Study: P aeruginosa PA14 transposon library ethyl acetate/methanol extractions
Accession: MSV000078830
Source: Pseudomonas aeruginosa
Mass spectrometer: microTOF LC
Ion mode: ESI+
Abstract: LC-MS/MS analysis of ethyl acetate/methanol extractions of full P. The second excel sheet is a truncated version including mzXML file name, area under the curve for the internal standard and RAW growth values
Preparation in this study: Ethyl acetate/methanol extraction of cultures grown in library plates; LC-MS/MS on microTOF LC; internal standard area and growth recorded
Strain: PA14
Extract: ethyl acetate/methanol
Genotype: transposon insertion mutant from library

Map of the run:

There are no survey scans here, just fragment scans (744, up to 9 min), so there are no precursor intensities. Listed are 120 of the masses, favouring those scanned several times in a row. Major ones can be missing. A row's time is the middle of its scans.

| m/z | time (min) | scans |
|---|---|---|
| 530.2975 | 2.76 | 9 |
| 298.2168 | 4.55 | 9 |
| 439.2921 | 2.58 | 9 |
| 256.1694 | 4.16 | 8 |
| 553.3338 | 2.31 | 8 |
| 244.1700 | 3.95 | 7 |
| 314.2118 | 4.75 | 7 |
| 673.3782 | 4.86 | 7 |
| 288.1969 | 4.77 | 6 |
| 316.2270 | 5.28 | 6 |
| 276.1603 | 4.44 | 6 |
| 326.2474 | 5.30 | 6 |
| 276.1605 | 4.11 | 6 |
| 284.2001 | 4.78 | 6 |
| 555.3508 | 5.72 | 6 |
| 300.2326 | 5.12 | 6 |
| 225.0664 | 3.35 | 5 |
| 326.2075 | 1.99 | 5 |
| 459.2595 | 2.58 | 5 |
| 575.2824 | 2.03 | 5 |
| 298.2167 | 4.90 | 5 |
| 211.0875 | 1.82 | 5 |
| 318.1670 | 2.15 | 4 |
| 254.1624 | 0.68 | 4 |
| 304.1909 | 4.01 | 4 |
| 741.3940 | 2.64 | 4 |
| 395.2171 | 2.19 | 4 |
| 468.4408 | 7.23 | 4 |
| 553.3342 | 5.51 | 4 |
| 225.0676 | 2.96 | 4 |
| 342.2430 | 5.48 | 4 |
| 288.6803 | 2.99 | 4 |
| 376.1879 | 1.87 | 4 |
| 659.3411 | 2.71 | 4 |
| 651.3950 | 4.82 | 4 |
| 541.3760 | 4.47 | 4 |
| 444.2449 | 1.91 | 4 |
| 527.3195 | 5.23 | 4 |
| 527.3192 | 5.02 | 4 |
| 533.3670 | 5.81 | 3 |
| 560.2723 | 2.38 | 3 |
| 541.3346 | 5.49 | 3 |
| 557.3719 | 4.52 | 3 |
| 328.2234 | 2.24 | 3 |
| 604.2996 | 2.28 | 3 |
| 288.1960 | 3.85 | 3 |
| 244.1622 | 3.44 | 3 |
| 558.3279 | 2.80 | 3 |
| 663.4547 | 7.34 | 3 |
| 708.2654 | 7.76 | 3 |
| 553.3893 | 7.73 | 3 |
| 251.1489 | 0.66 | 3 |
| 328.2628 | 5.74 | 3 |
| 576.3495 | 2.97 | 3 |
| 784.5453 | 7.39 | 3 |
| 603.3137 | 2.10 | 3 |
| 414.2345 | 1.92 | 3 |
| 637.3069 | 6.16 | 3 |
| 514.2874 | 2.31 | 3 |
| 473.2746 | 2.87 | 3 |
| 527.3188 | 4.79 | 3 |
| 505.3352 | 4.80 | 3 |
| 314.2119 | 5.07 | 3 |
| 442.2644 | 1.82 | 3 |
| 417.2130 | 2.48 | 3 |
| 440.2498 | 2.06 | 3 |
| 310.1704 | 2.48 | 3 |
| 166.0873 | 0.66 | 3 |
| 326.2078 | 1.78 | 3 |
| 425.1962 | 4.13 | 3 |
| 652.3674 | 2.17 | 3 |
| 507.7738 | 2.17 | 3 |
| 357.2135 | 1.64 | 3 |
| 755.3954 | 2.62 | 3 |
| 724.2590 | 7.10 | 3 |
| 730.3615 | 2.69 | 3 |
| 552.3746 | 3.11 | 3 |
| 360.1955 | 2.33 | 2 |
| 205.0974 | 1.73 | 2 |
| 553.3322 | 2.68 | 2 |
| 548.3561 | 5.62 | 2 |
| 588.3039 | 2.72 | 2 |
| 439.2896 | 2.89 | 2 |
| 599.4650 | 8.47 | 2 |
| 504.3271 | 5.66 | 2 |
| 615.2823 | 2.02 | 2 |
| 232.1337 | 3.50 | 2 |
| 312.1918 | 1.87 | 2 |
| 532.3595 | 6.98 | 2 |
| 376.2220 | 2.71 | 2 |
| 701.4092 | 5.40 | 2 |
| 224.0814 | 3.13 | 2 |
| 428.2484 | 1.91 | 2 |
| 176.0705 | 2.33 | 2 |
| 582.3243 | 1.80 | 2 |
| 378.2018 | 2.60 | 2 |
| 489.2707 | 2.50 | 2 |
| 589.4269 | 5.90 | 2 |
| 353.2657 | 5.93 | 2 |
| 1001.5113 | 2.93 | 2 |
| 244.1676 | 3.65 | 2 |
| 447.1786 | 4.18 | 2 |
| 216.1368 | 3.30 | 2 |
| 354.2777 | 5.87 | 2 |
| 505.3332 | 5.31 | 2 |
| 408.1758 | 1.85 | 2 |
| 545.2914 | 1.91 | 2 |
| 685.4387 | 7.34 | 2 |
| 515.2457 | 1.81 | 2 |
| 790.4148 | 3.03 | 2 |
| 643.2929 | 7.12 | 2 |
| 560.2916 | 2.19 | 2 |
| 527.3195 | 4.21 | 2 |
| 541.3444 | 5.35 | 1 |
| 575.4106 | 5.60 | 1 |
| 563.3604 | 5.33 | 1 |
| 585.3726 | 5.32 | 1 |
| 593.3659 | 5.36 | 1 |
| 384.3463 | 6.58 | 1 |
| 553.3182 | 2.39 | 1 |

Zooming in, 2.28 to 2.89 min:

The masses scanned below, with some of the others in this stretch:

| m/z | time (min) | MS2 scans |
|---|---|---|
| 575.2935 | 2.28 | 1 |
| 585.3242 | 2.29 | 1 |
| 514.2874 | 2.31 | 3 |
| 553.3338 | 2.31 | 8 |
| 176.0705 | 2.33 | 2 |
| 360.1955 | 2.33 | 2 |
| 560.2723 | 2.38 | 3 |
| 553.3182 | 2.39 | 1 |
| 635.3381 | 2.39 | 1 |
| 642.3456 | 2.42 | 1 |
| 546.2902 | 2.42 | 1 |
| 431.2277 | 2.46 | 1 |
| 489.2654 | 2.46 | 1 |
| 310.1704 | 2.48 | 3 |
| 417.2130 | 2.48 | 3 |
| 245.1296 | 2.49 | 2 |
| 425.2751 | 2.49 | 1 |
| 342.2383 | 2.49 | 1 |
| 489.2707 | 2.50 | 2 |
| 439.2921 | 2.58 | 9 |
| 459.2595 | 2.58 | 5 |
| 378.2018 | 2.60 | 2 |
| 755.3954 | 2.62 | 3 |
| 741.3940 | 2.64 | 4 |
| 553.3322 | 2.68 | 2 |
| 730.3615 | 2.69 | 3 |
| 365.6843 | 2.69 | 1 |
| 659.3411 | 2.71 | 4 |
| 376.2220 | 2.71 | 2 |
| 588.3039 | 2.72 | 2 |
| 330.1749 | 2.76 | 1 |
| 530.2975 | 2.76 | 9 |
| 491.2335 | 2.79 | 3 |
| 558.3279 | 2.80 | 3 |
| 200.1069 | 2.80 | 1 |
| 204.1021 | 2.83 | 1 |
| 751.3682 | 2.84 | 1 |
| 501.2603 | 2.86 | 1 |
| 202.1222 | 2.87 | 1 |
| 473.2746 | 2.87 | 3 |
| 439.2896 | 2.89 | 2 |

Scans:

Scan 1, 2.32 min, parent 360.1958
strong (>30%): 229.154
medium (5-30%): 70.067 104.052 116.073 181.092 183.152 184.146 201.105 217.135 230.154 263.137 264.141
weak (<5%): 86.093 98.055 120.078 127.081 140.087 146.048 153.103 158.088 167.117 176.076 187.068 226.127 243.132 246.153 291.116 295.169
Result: C16H30N3O4S+; most likely C16H29N3O4S as [M+H]+. No structure assigned.
Ranked candidates for C16H29N3O4S [M+H]+: Met-Pro-Ile, CCC(C)C(NC(=O)C1CCCN1C(=O)C(N)CCSC)C(=O)O: 0.26; Met-Pro-Leu, CSCCC(N)C(=O)N1CCCC1C(=O)NC(CC(C)C)C(=O)O: 0.21; none of these: 0.53
Peak formulas, by exact mass: 104.052 C4H10NS+; 120.078 C3H10N3O2+; 167.117 C9H15N2O+; 201.105 C9H17N2OS+; 229.154 C11H21N2O3+; 230.154 C15H20NO+; 246.153 C12H24NO2S+; 263.137 C14H19N2O3+; 264.141 C15H22NOS+; 295.169 C12H27N2O4S+ (C4H3N lost)

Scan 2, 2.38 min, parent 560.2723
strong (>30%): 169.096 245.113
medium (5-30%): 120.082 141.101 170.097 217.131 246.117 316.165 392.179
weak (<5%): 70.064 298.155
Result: [M+H]+ of C27H37N5O8; probably CC(N)C(=O)N1CCCC1C(=O)NC(Cc1ccccc1)C(=O)N1CCCC1C(=O)NC(CCC(=O)O)C(=O)O or a near isomer. Likely class: Polypeptides.
Peak formulas, by exact mass: 120.082 C8H10N+; 217.131 C8H17N4O3+; 245.113 C10H17N2O5+; 298.155 C17H20N3O2+; 316.165 C17H22N3O3+

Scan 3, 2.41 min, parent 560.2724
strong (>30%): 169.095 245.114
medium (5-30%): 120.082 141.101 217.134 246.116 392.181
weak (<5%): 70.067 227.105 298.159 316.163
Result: [M+H]+ of C27H37N5O8; probably CC(N)C(=O)N1CCCC1C(=O)NC(Cc1ccccc1)C(=O)N1CCCC1C(=O)NC(CCC(=O)O)C(=O)O or a near isomer. Likely class: Polypeptides.
Peak formulas, by exact mass: 120.082 C8H10N+; 217.134 C13H17N2O+; 245.114 C10H17N2O5+

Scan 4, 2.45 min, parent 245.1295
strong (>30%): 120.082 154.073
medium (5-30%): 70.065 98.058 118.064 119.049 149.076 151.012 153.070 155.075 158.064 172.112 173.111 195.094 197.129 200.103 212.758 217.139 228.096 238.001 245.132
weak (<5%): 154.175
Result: [M+H]+ of C14H16N2O2; probably cyclo(L-Phe-D-Pro), O=C1NC(Cc2ccccc2)C(=O)N2CCCC12 or a near isomer. Likely class: Carboxylic acids and derivatives.
Peak formulas, by exact mass: 70.065 C4H8N+; 98.058 C5H8NO+; 118.064 C8H8N+; 119.049 C8H7O+; 120.082 C8H10N+; 153.070 C12H9+ (C2H8N2O2 lost); 172.112 C12H14N+ (C2H3NO2 lost)

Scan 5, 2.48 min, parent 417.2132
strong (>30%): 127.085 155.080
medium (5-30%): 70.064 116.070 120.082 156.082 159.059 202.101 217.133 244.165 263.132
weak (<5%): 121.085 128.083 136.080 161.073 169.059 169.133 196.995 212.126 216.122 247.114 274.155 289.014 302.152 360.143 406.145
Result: Tentative composition C21H29N4O5+.
Ranked candidates for C21H28N4O5 [M+H]+: NC(Cc1ccccc1)C(=O)N1CCCC1C(=O)NCC(=O)N1CCCC1C(=O)O: 0.10; NCC(=O)N1CCCC1C(=O)NC(Cc1ccccc1)C(=O)N1CCCC1C(=O)O (in silico): 0.05; none of these: 0.85
Peak formulas, by exact mass: 70.064 C4H8N+; 116.070 C5H10NO2+; 120.082 C8H10N+; 127.085 C6H11N2O+; 155.080 C7H11N2O2+; 161.073 C9H9N2O+; 169.059 C7H9N2O3+; 217.133 C13H17N2O+; 244.165 C11H22N3O3+; 247.114 C18H15O+; 263.132 C9H19N4O5+

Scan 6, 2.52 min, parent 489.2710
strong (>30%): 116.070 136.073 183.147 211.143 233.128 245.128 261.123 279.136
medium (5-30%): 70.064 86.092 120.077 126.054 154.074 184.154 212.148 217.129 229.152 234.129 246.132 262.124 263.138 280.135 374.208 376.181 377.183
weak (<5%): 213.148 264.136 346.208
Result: Tentatively CC(C)CC(N)C(=O)N1CCCC1C(=O)NC(Cc1ccc(O)cc1)C(=O)N1CCCC1C(=O)O or a related isomer (C25H36N4O6, [M+H]+). Likely class: Polypeptides.
Ranked candidates for C25H36N4O6 [M+H]+: CC(C)CC(N)C(=O)N1CCCC1C(=O)NC(Cc1ccc(O)cc1)C(=O)N1CCCC1C(=O)O: 0.18; CCC(C)C(N)C(=O)N1CCCC1C(=O)NC(Cc1ccc(O)cc1)C(=O)N1CCCC1C(=O)O (in silico): 0.04; none of these: 0.78
Peak formulas, by exact mass: 70.064 C4H8N+; 116.070 C5H10NO2+; 120.077 C3H10N3O2+; 183.147 C10H19N2O+; 211.143 C11H19N2O2+; 217.129 C8H17N4O3+; 229.152 C11H21N2O3+; 233.128 C13H17N2O2+; 245.128 C14H17N2O2+; 261.123 C14H17N2O3+; 280.135 C18H18NO2+; 374.208 C20H28N3O4+

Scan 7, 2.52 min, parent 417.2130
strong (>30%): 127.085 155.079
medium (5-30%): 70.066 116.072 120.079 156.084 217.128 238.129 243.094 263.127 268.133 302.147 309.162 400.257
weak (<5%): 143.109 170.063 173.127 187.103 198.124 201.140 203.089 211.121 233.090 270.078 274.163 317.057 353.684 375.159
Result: Tentative composition C21H29N4O5+.
Ranked candidates for C21H28N4O5 [M+H]+: NC(Cc1ccccc1)C(=O)N1CCCC1C(=O)NCC(=O)N1CCCC1C(=O)O: 0.13; NCC(=O)N1CCCC1C(=O)NC(Cc1ccccc1)C(=O)N1CCCC1C(=O)O (in silico): 0.08; none of these: 0.79
Peak formulas, by exact mass: 70.066 C4H8N+; 116.072 C5H10NO2+; 120.079 C8H10N+; 127.085 C6H11N2O+; 173.127 C8H17N2O2+; 201.140 C13H17N2+; 217.128 C8H17N4O3+; 263.127 C15H19O4+; 268.133 C17H18NO2+; 274.163 C13H24NO5+; 302.147 C16H20N3O3+; 309.162 C19H21N2O2+

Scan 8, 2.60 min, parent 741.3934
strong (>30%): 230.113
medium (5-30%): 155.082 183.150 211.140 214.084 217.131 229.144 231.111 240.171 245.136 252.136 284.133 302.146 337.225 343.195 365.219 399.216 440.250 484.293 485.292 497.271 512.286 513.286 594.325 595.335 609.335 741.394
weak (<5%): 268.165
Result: Tentatively CCC(C)C(NC(=O)C1CCCN1C(=O)CNC(=O)C1CCCN1C(=O)C(N)Cc1ccccc1)C(=O)N1CCCC1C(=O)NC(CC(N)=O)C(=O)O or a related isomer (C36H52N8O9, [M+H]+). Likely class: Polypeptides.
Peak formulas, by exact mass: 155.082 C7H11N2O2+; 183.150 C10H19N2O+; 240.171 C12H22N3O2+; 268.165 C13H22N3O3+; 595.335 C30H43N8O5+; 741.394 C36H53N8O9+ precursor

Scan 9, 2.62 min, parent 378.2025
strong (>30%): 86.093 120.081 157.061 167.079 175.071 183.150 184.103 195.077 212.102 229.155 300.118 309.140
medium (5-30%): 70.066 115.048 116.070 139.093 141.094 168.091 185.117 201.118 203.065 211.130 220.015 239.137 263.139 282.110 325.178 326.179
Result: Tentative composition C19H28N3O5+. A better scan would help confirm this.
Peak formulas, by exact mass: 70.066 C4H8N+; 116.070 C5H10NO2+; 120.081 C8H10N+; 157.061 C6H9N2O3+; 175.071 C6H11N2O4+; 183.150 C10H19N2O+; 185.117 C10H17O3+; 195.077 C9H11N2O3+; 203.065 C7H11N2O5+; 211.130 C7H19N2O5+; 212.102 C9H14N3O3+; 229.155 C11H21N2O3+; 239.137 C12H19N2O3+; 263.139 C14H19N2O3+

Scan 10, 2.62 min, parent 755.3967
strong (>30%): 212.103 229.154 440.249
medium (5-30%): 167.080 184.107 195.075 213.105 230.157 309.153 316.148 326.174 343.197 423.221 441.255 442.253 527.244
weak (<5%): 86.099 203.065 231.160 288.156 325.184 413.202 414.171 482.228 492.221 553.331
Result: C33H55N8O12+; most likely C33H54N8O12 as [M+H]+. No structure assigned.
Peak formulas, by exact mass: 184.107 C8H14N3O2+; 212.103 C9H14N3O3+

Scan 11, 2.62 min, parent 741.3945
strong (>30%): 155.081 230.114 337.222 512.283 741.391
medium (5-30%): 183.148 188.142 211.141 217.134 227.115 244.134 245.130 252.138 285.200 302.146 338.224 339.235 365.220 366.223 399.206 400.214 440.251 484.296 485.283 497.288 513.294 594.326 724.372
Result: Tentatively CCC(C)C(NC(=O)C1CCCN1C(=O)CNC(=O)C1CCCN1C(=O)C(N)Cc1ccccc1)C(=O)N1CCCC1C(=O)NC(CC(N)=O)C(=O)O or a related isomer (C36H52N8O9, [M+H]+).
Peak formulas, by exact mass: 183.148 C10H19N2O+; 188.142 C13H18N+; 217.134 C13H17N2O+; 252.138 C17H18NO+; 724.372 C36H50N7O9+ (NH3 lost); 741.391 C36H53N8O9+ precursor

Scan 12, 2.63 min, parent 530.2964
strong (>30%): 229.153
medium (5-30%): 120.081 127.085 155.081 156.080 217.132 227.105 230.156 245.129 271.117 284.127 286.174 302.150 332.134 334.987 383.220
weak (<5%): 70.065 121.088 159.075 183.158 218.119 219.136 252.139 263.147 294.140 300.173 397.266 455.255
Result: C27H40N5O6+; most likely C27H39N5O6 as [M+H]+. No structure assigned. A better scan would help confirm this.
Ranked candidates for C27H39N5O6 [M+H]+: CCC(C)C(NC(=O)C1CCCN1C(=O)CNC(=O)C1CCCN1C(=O)C(N)Cc1ccccc1)C(=O)O: 0.26; CC(C)CC(NC(=O)C1CCCN1C(=O)CNC(=O)C1CCCN1C(=O)C(N)Cc1ccccc1)C(=O)O (in silico): 0.06; CCC(C)C(NC(=O)C1CCCN1C(=O)C(Cc1ccccc1)NC(=O)C1CCCN1C(=O)CN)C(=O)O: 0.03; none of these: 0.65
Peak formulas, by exact mass: 70.065 C4H8N+; 120.081 C8H10N+; 155.081 C7H11N2O2+; 156.080 C11H10N+; 217.132 C13H17N2O+; 218.119 C13H16NO2+; 227.105 C15H15O2+; 229.153 C11H21N2O3+; 245.129 C14H17N2O2+; 252.139 C17H18NO+; 294.140 C9H20N5O6+; 300.173 C17H22N3O2+; 302.150 C16H20N3O3+; 332.134 C15H18N5O4+; 397.266 C21H37N2O5+

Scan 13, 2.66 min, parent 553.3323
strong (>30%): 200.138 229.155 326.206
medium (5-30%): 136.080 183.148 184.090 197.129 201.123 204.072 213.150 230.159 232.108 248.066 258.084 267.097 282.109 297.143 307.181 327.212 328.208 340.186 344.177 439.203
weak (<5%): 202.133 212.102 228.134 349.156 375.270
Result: Tentatively CCC(C)C(NC(=O)C(N)CC(N)=O)C(=O)N1CCCC1C(=O)N1CCCC1C(=O)NC(CC(C)C)C(=O)O or a related isomer (C26H44N6O7, [M+H]+). Likely class: Polypeptides. A better scan would help confirm this.
Ranked candidates for C26H44N6O7 [M+H]+: CCC(C)C(NC(=O)C(N)CC(N)=O)C(=O)N1CCCC1C(=O)N1CCCC1C(=O)NC(CC(C)C)C(=O)O: 0.28; CCC(C)C(NC(=O)C1CCCN1C(=O)C1CCCN1C(=O)C(NC(=O)C(N)CC(N)=O)C(C)CC)C(=O)O (in silico): 0.08; none of these: 0.64
Peak formulas, by exact mass: 197.129 C10H17N2O2+; 201.123 C9H17N2O3+; 202.133 C12H16N3+; 204.072 C5H10N5O4+; 212.102 C9H14N3O3+; 213.150 C12H21O3+; 228.134 C10H18N3O3+; 229.155 C11H21N2O3+; 232.108 C12H14N3O2+; 248.066 C11H10N3O4+

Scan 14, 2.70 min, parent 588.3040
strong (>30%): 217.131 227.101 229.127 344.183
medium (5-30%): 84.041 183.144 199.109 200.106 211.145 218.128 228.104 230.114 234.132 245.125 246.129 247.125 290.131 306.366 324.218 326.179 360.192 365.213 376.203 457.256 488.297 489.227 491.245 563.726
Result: C29H42N5O8+; most likely C29H41N5O8 as [M+H]+. No structure assigned. A better scan would help confirm this.
Peak formulas, by exact mass: 199.109 C9H15N2O3+; 211.145 C11H19N2O2+; 217.131 C8H17N4O3+; 218.128 C12H16N3O+; 229.127 C9H17N4O3+; 230.114 C9H16N3O4+; 245.125 C9H17N4O4+; 246.129 C18H16N+; 247.125 C17H15N2+; 489.227 C25H33N2O8+ (C4H9N3 lost); 491.245 C24H35N4O7+ (C5H7NO lost)

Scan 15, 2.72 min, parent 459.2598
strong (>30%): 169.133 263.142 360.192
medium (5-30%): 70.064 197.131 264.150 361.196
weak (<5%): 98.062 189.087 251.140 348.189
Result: C24H35N4O5+; most likely C24H34N4O5 as [M+H]+. No structure assigned. Likely class: Polypeptides. A better scan would help confirm this.
Ranked candidates for C24H34N4O5 [M+H]+: CC(C)C(N)C(=O)N1CCCC1C(=O)N1CCCC1C(=O)NC(Cc1ccccc1)C(=O)O (in silico): 0.16; none of these: 0.84
Peak formulas, by exact mass: 70.064 C4H8N+; 98.062 C5H8NO+; 169.133 C9H17N2O+; 197.131 C15H17+; 264.150 C17H18N3+; 360.192 C19H26N3O4+ (C5H9NO lost)

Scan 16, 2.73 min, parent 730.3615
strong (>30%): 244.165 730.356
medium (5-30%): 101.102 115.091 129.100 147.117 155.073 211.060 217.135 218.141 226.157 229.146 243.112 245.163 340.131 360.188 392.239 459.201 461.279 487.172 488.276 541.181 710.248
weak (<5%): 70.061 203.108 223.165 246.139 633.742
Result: C35H52N7O8S+; most likely C35H51N7O8S as [M+H]+. No structure assigned. Likely class: Polypeptides. A better scan would help confirm this.
Ranked candidates for C35H51N7O8S [M+H]+: CSCCC(NC(=O)C1CCC(=O)N1)C(=O)N1CCCC1C(=O)NC(Cc1ccccc1)C(=O)N1CCCC1C(=O)NC(CCCCN)C(=O)O (in silico): 0.20; none of these: 0.80
Peak formulas, by exact mass: 147.117 C11H15+; 244.165 C11H22N3O3+; 246.139 C9H20N5OS+; 487.172 C22H27N6O5S+; 730.356 C35H52N7O8S+ precursor

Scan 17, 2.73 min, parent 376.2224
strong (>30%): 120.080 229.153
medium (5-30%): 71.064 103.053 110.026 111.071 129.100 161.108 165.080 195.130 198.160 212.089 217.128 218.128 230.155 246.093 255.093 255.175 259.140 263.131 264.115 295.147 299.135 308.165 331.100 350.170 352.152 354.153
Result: Tentative composition C20H30N3O4+. A better scan would help confirm this.
Ranked candidates for C20H29N3O4 [M+H]+: Phe-Pro-Ile, CCC(C)C(NC(=O)C1CCCN1C(=O)C(N)Cc1ccccc1)C(=O)O: 0.24; CC(C)C(NC(=O)C1CCN(C(=O)C(N)Cc2ccccc2)CC1)C(=O)O: 0.06; none of these: 0.70
Peak formulas, by exact mass: 103.053 C8H7+; 120.080 C8H10N+; 129.100 C6H13N2O+; 161.108 C10H13N2+; 198.160 C10H20N3O+; 218.128 C12H16N3O+; 229.153 C11H21N2O3+; 255.175 C18H23O+; 295.147 C18H19N2O2+; 299.135 C17H19N2O3+

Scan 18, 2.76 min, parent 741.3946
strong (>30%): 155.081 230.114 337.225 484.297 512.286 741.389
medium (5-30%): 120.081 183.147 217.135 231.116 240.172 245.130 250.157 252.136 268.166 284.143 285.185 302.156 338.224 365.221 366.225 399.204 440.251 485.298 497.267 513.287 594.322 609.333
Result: Tentatively CCC(C)C(NC(=O)C1CCCN1C(=O)CNC(=O)C1CCCN1C(=O)C(N)Cc1ccccc1)C(=O)N1CCCC1C(=O)NC(CC(N)=O)C(=O)O or a related isomer (C36H52N8O9, [M+H]+).
Peak formulas, by exact mass: 120.081 C8H10N+; 155.081 C7H11N2O2+; 217.135 C13H17N2O+; 268.166 C13H22N3O3+; 338.224 C21H28N3O+; 741.389 C36H53N8O9+ precursor

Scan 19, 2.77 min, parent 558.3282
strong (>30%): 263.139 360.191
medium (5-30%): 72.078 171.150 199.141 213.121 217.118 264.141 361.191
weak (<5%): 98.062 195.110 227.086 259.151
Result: [M+H]+ of C29H43N5O6; probably CC(C)C(N)C(=O)NC(C(=O)N1CCCC1C(=O)N1CCCC1C(=O)NC(Cc1ccccc1)C(=O)O)C(C)C or a near isomer. Likely class: Polypeptides.
Peak formulas, by exact mass: 171.150 C9H19N2O+; 213.121 C5H17N4O5+; 217.118 C9H17N2O4+; 227.086 C18H11+; 263.139 C14H19N2O3+

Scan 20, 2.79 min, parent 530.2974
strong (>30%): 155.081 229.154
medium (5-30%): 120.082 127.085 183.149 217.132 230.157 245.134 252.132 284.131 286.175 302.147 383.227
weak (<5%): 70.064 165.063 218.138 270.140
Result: Tentatively CCC(C)C(NC(=O)C1CCCN1C(=O)C(Cc1ccccc1)NC(=O)C1CCCN1C(=O)CN)C(=O)O or a related isomer (C27H39N5O6, [M+H]+). Likely class: Polypeptides.
Ranked candidates for C27H39N5O6 [M+H]+: CCC(C)C(NC(=O)C1CCCN1C(=O)C(Cc1ccccc1)NC(=O)C1CCCN1C(=O)CN)C(=O)O: 0.22; CC(C)CC(NC(=O)C1CCCN1C(=O)C(Cc1ccccc1)NC(=O)C1CCCN1C(=O)CN)C(=O)O: 0.17; CCC(C)C(NC(=O)C1CCCN1C(=O)C(Cc1ccccc1)NC(=O)CNC(=O)C1CCCN1)C(=O)O (in silico): 0.03; none of these: 0.58
Peak formulas, by exact mass: 70.064 C4H8N+; 120.082 C8H10N+; 155.081 C7H11N2O2+; 183.149 C10H19N2O+; 229.154 C11H21N2O3+; 245.134 C19H17+

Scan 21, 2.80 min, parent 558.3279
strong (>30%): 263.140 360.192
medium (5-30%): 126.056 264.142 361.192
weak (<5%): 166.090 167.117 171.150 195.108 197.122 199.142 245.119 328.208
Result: [M+H]+ of C29H43N5O6; probably CC(C)C(N)C(=O)NC(C(=O)N1CCCC1C(=O)N1CCCC1C(=O)NC(Cc1ccccc1)C(=O)O)C(C)C or a near isomer. Likely class: Polypeptides.
Peak formulas, by exact mass: 126.056 C6H8NO2+; 195.108 C5H15N4O4+; 328.208 C17H30NO5+

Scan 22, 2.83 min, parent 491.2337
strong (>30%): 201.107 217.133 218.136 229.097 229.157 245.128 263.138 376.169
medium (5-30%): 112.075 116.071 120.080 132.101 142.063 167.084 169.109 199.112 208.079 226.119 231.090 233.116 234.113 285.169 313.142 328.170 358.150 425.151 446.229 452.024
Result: Tentative composition C24H35N4O5S+.
Peak formulas, by exact mass: 112.075 C6H10NO+; 116.071 C5H10NO2+; 120.080 C8H10N+; 132.101 C6H14NO2+; 169.109 C7H13N4O+; 199.112 C14H15O+; 201.107 C9H17N2OS+; 208.079 C11H14NOS+; 217.133 C13H17N2O+; 245.128 C14H17N2O2+; 313.142 C19H21O4+

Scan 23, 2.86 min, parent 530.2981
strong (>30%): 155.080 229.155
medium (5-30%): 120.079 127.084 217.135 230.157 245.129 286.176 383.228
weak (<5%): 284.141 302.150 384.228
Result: Tentatively CCC(C)C(NC(=O)C1CCCN1C(=O)C(Cc1ccccc1)NC(=O)C1CCCN1C(=O)CN)C(=O)O or a related isomer (C27H39N5O6, [M+H]+). Likely class: Polypeptides.
Ranked candidates for C27H39N5O6 [M+H]+: CCC(C)C(NC(=O)C1CCCN1C(=O)C(Cc1ccccc1)NC(=O)C1CCCN1C(=O)CN)C(=O)O: 0.23; CC(C)CC(NC(=O)C1CCCN1C(=O)C(Cc1ccccc1)NC(=O)C1CCCN1C(=O)CN)C(=O)O: 0.17; CCC(C)C(NC(=O)C1CCCN1C(=O)C(Cc1ccccc1)NC(=O)CNC(=O)C1CCCN1)C(=O)O (in silico): 0.03; none of these: 0.57
Peak formulas, by exact mass: 120.079 C8H10N+; 217.135 C13H17N2O+; 229.155 C11H21N2O3+; 245.129 C14H17N2O2+; 286.176 C13H24N3O4+; 302.150 C16H20N3O3+; 383.228 C18H31N4O5+

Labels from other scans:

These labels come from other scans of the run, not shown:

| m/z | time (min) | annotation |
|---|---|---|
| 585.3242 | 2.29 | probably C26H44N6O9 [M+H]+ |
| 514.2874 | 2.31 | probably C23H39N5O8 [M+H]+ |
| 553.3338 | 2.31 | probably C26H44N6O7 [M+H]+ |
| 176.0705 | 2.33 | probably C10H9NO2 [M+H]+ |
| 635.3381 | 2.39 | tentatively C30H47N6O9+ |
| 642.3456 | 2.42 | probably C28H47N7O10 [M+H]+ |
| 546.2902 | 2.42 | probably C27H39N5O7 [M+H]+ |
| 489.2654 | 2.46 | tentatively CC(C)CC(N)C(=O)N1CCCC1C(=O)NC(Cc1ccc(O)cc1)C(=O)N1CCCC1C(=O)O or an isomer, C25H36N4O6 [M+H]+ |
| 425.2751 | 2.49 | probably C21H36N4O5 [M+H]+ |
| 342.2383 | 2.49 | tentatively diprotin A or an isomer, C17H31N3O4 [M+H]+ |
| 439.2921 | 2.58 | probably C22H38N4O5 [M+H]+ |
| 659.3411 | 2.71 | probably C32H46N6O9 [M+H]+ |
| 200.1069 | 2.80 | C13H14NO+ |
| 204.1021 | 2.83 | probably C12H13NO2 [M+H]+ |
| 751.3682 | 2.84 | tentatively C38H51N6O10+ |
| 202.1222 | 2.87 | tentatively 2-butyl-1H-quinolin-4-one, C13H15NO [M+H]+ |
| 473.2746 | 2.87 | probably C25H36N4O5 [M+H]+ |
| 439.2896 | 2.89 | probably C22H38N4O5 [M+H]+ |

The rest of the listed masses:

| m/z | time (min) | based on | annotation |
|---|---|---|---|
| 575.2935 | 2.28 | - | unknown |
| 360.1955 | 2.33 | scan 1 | probably C16H29N3O4S [M+H]+ |
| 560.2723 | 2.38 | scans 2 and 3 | likely CC(N)C(=O)N1CCCC1C(=O)NC(Cc1ccccc1)C(=O)N1CCCC1C(=O)NC(CCC(=O)O)C(=O)O or an isomer, C27H37N5O8 [M+H]+ |
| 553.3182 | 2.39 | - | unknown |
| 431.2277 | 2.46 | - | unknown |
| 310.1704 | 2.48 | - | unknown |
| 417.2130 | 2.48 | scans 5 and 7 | tentatively C21H29N4O5+ |
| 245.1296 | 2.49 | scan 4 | likely cyclo(L-Phe-D-Pro) or an isomer, C14H16N2O2 [M+H]+ |
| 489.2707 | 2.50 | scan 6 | tentatively CC(C)CC(N)C(=O)N1CCCC1C(=O)NC(Cc1ccc(O)cc1)C(=O)N1CCCC1C(=O)O or an isomer, C25H36N4O6 [M+H]+ |
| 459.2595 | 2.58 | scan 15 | probably C24H34N4O5 [M+H]+ |
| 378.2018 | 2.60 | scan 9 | tentatively C19H28N3O5+ |
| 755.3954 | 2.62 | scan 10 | probably C33H54N8O12 [M+H]+ |
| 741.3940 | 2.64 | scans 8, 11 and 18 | tentatively CCC(C)C(NC(=O)C1CCCN1C(=O)CNC(=O)C1CCCN1C(=O)C(N)Cc1ccccc1)C(=O)N1CCCC1C(=O)NC(CC(N)=O)C(=O)O or an isomer, C36H52N8O9 [M+H]+ |
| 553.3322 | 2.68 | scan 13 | tentatively CCC(C)C(NC(=O)C(N)CC(N)=O)C(=O)N1CCCC1C(=O)N1CCCC1C(=O)NC(CC(C)C)C(=O)O or an isomer, C26H44N6O7 [M+H]+ |
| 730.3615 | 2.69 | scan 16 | probably C35H51N7O8S [M+H]+ |
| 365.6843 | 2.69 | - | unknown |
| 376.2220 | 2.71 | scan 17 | tentatively C20H30N3O4+ |
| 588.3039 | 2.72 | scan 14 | probably C29H41N5O8 [M+H]+ |
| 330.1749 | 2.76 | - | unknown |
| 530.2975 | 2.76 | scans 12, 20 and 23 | tentatively CCC(C)C(NC(=O)C1CCCN1C(=O)C(Cc1ccccc1)NC(=O)C1CCCN1C(=O)CN)C(=O)O or an isomer, C27H39N5O6 [M+H]+ |
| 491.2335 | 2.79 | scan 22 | tentatively C24H35N4O5S+ |
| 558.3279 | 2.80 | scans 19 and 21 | likely CC(C)C(N)C(=O)NC(C(=O)N1CCCC1C(=O)N1CCCC1C(=O)NC(Cc1ccccc1)C(=O)O)C(C)C or an isomer, C29H43N5O6 [M+H]+ |
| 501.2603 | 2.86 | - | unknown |